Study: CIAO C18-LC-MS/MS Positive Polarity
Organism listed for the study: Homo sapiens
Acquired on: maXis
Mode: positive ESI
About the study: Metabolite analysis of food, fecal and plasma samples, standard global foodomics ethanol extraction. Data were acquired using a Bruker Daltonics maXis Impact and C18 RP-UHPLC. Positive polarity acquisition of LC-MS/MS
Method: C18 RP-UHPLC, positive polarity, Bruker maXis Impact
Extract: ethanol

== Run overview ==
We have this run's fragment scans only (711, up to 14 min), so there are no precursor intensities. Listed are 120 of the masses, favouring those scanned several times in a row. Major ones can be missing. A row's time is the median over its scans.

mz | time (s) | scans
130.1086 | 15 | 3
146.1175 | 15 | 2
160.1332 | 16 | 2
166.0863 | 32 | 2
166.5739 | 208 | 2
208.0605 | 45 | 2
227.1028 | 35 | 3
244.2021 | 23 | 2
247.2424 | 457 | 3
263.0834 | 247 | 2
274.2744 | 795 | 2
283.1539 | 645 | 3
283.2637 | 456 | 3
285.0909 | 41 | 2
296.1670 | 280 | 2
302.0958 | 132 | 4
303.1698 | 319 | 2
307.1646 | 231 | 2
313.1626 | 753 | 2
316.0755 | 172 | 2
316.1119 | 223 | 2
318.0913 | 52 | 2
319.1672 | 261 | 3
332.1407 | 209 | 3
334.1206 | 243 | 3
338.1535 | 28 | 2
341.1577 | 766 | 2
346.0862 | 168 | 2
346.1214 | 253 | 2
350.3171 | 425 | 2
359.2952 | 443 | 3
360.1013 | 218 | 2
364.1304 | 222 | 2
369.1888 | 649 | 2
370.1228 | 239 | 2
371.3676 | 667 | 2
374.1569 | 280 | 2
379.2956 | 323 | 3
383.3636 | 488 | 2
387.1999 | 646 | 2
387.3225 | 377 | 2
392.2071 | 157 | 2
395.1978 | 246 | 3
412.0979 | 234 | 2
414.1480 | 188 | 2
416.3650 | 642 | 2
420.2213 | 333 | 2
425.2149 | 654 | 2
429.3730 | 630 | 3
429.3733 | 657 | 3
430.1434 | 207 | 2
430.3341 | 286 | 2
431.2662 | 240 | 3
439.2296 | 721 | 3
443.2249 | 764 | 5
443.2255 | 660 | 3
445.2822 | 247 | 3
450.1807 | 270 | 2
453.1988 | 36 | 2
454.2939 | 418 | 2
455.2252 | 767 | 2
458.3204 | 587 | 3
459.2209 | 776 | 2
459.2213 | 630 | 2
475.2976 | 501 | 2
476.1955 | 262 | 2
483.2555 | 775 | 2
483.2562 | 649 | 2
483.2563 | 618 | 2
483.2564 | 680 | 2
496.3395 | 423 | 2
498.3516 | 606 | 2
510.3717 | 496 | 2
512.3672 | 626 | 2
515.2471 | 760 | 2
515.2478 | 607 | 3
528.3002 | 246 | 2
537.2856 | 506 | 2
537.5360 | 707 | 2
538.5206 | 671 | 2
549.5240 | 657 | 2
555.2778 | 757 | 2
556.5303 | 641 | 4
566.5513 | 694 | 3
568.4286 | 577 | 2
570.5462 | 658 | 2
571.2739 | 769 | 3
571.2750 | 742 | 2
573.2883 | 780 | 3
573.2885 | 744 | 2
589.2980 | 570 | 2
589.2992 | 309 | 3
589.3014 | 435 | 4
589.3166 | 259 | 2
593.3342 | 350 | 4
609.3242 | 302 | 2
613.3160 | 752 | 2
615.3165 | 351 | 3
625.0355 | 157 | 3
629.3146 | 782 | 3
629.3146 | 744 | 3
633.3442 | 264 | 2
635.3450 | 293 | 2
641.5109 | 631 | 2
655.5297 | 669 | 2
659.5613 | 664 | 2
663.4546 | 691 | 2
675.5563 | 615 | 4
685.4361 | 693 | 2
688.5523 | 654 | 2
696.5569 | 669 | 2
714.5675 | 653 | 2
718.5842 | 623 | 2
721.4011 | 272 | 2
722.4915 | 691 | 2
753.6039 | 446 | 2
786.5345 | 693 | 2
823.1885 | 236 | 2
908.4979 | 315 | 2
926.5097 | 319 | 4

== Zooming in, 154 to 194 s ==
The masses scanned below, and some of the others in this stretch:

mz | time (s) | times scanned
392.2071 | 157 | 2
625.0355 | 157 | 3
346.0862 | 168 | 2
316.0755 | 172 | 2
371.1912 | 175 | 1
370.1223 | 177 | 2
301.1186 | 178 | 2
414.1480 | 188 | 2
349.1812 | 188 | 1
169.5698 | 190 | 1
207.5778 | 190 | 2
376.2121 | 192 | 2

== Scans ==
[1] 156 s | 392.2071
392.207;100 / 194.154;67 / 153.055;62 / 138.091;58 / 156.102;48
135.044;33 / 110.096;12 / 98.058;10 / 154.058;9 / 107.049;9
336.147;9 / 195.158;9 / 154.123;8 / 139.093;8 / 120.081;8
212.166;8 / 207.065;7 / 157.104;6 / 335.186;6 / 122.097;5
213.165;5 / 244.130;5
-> Tentative composition C21H30NO6+.
Annotated peaks:
- 107.049: C7H7O+
- 110.096: C7H12N+
- 120.081: C8H10N+
- 122.097: C8H12N+
- 135.044: C8H7O2+
- 138.091: C8H12NO+
- 153.055: C8H9O3+
- 154.123: C9H16NO+
- 156.102: C8H14NO2+
- 194.154: C12H20NO+
- 207.065: C11H11O4+
- 335.186: C19H27O5+
- 392.207: precursor

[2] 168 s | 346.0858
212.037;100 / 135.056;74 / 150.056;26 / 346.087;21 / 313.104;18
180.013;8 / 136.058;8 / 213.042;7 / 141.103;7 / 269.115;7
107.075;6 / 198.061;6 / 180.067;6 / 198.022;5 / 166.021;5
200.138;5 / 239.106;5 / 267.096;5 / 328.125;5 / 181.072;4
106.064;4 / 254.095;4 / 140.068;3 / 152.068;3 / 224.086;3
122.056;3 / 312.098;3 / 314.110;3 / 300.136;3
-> Ion C16H16N3O4S+, likely [M+H]+ of C16H15N3O4S; structure open.
Annotated peaks:
- 135.056: C7H7N2O+
- 150.056: C8H8NO2+
- 198.022: C8H8NO3S+
- 212.037: C9H10NO3S+
- 313.104: C16H15N3O4+•
- 346.087: precursor
Chance of each structure for C16H15N3O4S [M+H]+:
- 0.19 COc1c(C(=O)O)cnc(CSc2nc3ccc(O)cc3[nH]2)c1C (in silico)
- 0.81 other

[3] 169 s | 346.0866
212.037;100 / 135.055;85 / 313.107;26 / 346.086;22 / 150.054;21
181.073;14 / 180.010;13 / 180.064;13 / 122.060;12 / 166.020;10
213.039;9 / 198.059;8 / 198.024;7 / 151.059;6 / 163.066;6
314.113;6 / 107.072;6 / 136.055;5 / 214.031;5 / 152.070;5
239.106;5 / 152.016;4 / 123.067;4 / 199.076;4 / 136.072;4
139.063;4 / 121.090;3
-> Ion C16H16N3O4S+, likely [M+H]+ of C16H15N3O4S; structure open.
Annotated peaks:
- 122.060: C7H8NO+
- 135.055: C7H7N2O+
- 150.054: C8H8NO2+
- 152.016: C7H6NOS+
- 152.070: C8H10NO2+
- 181.073: C9H11NO3+•
- 198.059: C9H12NO2S+
- 212.037: C9H10NO3S+
- 346.086: precursor
Chance of each structure for C16H15N3O4S [M+H]+:
- 0.19 COc1c(C(=O)O)cnc(CSc2nc3ccc(O)cc3[nH]2)c1C (in silico)
- 0.81 other

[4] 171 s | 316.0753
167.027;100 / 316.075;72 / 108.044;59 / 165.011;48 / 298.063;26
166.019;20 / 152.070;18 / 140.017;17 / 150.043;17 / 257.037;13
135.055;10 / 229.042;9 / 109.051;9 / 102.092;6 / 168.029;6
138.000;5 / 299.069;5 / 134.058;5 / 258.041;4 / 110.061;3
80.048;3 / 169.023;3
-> Ion C15H14N3O3S+, likely [M+H]+ of C15H13N3O3S; structure open.
Annotated peaks:
- 108.044: C6H6NO+
- 135.055: C7H7N2O+
- 138.000: C6H4NOS+
- 140.017: C6H6NOS+
- 150.043: C7H6N2O2+•
- 152.070: C8H10NO2+
- 165.011: C7H5N2OS+
- 166.019: C7H6N2OS+•
- 167.027: C7H7N2OS+
- 257.037: C13H9N2O2S+
- 298.063: C15H12N3O2S+
- 316.075: precursor

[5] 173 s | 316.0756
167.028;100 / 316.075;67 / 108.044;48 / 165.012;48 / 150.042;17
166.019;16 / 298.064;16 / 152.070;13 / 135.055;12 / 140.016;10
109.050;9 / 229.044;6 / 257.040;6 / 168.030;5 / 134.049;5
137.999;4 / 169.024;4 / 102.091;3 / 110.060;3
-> Ion C15H14N3O3S+, likely [M+H]+ of C15H13N3O3S; structure open.
Annotated peaks:
- 108.044: C6H6NO+
- 135.055: C7H7N2O+
- 140.016: C6H6NOS+
- 150.042: C7H6N2O2+•
- 152.070: C8H10NO2+
- 165.012: C7H5N2OS+
- 166.019: C7H6N2OS+•
- 167.028: C7H7N2OS+
- 229.044: C12H9N2OS+
- 298.064: C15H12N3O2S+
- 316.075: precursor

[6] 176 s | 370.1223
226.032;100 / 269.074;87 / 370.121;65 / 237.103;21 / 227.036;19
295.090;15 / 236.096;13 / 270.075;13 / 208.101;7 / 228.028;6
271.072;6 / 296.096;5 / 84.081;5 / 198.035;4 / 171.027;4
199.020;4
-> Ion C19H20N3O3S+, likely [M+H]+ of C19H19N3O3S; structure open.
Annotated peaks:
- 84.081: C5H10N+
- 226.032: C13H8NOS+
- 237.103: C15H13N2O+
- 269.074: C15H13N2OS+
- 295.090: C17H15N2OS+
- 370.121: precursor
Chance of each structure for C19H19N3O3S [M+H]+:
- 0.20 O=C(O)CN1CCN(C2=Nc3ccc(O)cc3Sc3ccccc32)CC1 (in silico)
- 0.80 other

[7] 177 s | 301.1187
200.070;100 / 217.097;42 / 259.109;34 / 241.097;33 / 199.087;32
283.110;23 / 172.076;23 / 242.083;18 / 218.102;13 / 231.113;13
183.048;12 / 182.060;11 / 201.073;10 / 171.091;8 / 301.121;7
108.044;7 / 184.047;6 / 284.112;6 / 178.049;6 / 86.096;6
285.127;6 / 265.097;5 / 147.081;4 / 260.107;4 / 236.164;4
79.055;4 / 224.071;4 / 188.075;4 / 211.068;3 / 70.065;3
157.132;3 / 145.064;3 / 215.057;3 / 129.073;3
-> Ion C16H17N2O4+, likely [M+H]+ of C16H16N2O4; structure open.
Annotated peaks:
- 108.044: C6H6NO+
- 147.081: C10H11O+
- 171.091: C11H11N2+
- 172.076: C11H10NO+
- 178.049: C9H8NO3+
- 182.060: C12H8NO+
- 199.087: C12H11N2O+
- 200.070: C12H10NO2+
- 217.097: C12H13N2O2+
- 231.113: C13H15N2O2+
- 241.097: C14H13N2O2+
- 259.109: C14H15N2O3+
- 265.097: C16H13N2O2+
- 301.121: precursor
Chance of each structure for C16H16N2O4 [M+H]+:
- 0.50 CC(=O)Nc1ccc(O)c(-c2cc(NC(C)=O)ccc2O)c1
- 0.10 CC(=O)Nc1cc(-c2ccc(O)c(NC(C)=O)c2)ccc1O
- 0.04 CC(=O)c1ccc(O)c(-c2cc(C(C)=O)c(N)c(N)c2O)c1
- 0.36 other

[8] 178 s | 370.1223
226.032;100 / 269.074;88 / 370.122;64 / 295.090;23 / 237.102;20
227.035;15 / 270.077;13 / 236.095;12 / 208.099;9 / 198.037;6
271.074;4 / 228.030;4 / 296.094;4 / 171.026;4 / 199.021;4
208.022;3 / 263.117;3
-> Ion C19H20N3O3S+, likely [M+H]+ of C19H19N3O3S; structure open. Class: Benzothiazepines.
Annotated peaks:
- 198.037: C12H8NS+
- 226.032: C13H8NOS+
- 236.095: C15H12N2O+•
- 237.102: C15H13N2O+
- 269.074: C15H13N2OS+
- 295.090: C17H15N2OS+
- 370.122: precursor
Chance of each structure for C19H19N3O3S [M+H]+:
- 0.20 O=C(O)CN1CCN(C2=Nc3ccc(O)cc3Sc3ccccc32)CC1 (in silico)
- 0.80 other

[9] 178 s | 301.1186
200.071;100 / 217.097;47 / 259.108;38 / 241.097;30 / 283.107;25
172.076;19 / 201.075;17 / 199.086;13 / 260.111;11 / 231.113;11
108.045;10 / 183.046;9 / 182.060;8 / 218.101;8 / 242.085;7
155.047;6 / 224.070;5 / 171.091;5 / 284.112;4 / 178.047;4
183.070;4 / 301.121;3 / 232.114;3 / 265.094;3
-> Ion C16H17N2O4+, likely [M+H]+ of C16H16N2O4; structure open.
Annotated peaks:
- 108.045: C6H6NO+
- 171.091: C11H11N2+
- 172.076: C11H10NO+
- 182.060: C12H8NO+
- 199.086: C12H11N2O+
- 200.071: C12H10NO2+
- 217.097: C12H13N2O2+
- 224.070: C14H10NO2+
- 231.113: C13H15N2O2+
- 241.097: C14H13N2O2+
- 259.108: C14H15N2O3+
- 283.107: C16H15N2O3+
- 301.121: precursor
Chance of each structure for C16H16N2O4 [M+H]+:
- 0.50 CC(=O)Nc1ccc(O)c(-c2cc(NC(C)=O)ccc2O)c1
- 0.10 CC(=O)Nc1cc(-c2ccc(O)c(NC(C)=O)c2)ccc1O
- 0.04 CC(=O)c1ccc(O)c(-c2cc(C(C)=O)c(N)c(N)c2O)c1
- 0.36 other

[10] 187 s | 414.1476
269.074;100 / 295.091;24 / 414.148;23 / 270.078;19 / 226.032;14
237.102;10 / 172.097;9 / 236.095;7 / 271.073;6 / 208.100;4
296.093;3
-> Ion C21H24N3O4S+, likely [M+H]+ of C21H23N3O4S; structure open. Class: Benzothiazepines.
Annotated peaks:
- 172.097: C8H14NO3+
- 226.032: C13H8NOS+
- 236.095: C9H18NO4S+
- 237.102: C15H13N2O+
- 269.074: C15H13N2OS+
- 295.091: C17H15N2OS+
- 414.148: precursor
Chance of each structure for C21H23N3O4S [M+H]+:
- 0.17 O=C(O)COCCN1CCN(C2=Nc3ccc(O)cc3Sc3ccccc32)CC1 (in silico)
- 0.83 other

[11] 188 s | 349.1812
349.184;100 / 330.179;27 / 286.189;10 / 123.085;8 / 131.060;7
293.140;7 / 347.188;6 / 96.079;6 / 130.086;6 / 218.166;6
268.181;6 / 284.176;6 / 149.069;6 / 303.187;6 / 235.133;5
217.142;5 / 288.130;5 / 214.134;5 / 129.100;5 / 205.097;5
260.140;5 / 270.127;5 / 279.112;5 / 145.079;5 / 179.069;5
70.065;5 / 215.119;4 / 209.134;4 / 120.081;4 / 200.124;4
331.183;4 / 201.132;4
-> Low-mass fragments fit 131.060 C8H7N2+, 130.086 C6H12NO2+, 120.081 C8H10N+, 70.065 C4H8N+. Often a marker: 120.081 (phenylalanine immonium), 70.065 (proline immonium); isomers are possible.

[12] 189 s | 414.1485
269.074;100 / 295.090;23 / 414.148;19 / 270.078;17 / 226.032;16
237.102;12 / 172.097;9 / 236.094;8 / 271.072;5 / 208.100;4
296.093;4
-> Ion C21H24N3O4S+, likely [M+H]+ of C21H23N3O4S; structure open.
Annotated peaks:
- 172.097: C8H14NO3+
- 226.032: C13H8NOS+
- 236.094: C9H18NO4S+
- 237.102: C15H13N2O+
- 269.074: C15H13N2OS+
- 271.072: C14H11N2O4+
- 295.090: C17H15N2OS+
- 414.148: precursor
Chance of each structure for C21H23N3O4S [M+H]+:
- 0.17 O=C(O)COCCN1CCN(C2=Nc3ccc(O)cc3Sc3ccccc32)CC1 (in silico)
- 0.83 other

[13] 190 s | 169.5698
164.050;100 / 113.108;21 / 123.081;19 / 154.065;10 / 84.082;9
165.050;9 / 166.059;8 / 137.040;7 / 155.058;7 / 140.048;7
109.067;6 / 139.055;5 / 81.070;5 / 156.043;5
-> No confident match or formula.

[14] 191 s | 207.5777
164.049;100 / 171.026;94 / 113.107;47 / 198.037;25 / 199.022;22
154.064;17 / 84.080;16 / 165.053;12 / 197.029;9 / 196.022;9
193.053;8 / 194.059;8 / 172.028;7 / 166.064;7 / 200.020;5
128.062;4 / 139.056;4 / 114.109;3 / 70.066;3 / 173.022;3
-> Unassigned.

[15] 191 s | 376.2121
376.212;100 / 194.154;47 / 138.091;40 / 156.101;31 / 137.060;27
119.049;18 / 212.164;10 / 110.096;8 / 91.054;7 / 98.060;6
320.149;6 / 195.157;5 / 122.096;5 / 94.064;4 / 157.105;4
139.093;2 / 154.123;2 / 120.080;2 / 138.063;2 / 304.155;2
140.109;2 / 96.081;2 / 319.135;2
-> Ion C21H30NO5+, likely [M]+ of C21H30NO5; structure open.
Annotated peaks:
- 91.054: C7H7+
- 94.064: C6H8N+
- 98.060: C5H8NO+
- 110.096: C7H12N+
- 119.049: C8H7O+
- 122.096: C8H12N+
- 138.091: C8H12NO+
- 154.123: C9H16NO+
- 156.101: C8H14NO2+
- 194.154: C12H20NO+
- 212.164: C12H22NO2+
- 320.149: C17H22NO5+
- 376.212: precursor

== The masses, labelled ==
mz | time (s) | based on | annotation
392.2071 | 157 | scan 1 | tentatively C21H30NO6+
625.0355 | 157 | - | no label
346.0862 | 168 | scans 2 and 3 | probably C16H15N3O4S [M+H]+
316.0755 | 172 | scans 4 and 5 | probably C15H13N3O3S [M+H]+
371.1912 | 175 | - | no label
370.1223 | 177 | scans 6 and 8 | probably C19H19N3O3S [M+H]+
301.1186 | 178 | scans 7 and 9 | probably C16H16N2O4 [M+H]+
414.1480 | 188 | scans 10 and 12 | probably C21H23N3O4S [M+H]+
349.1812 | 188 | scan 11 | no label
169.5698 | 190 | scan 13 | no label
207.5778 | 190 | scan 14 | no label
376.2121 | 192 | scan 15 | probably C21H30NO5 [M]+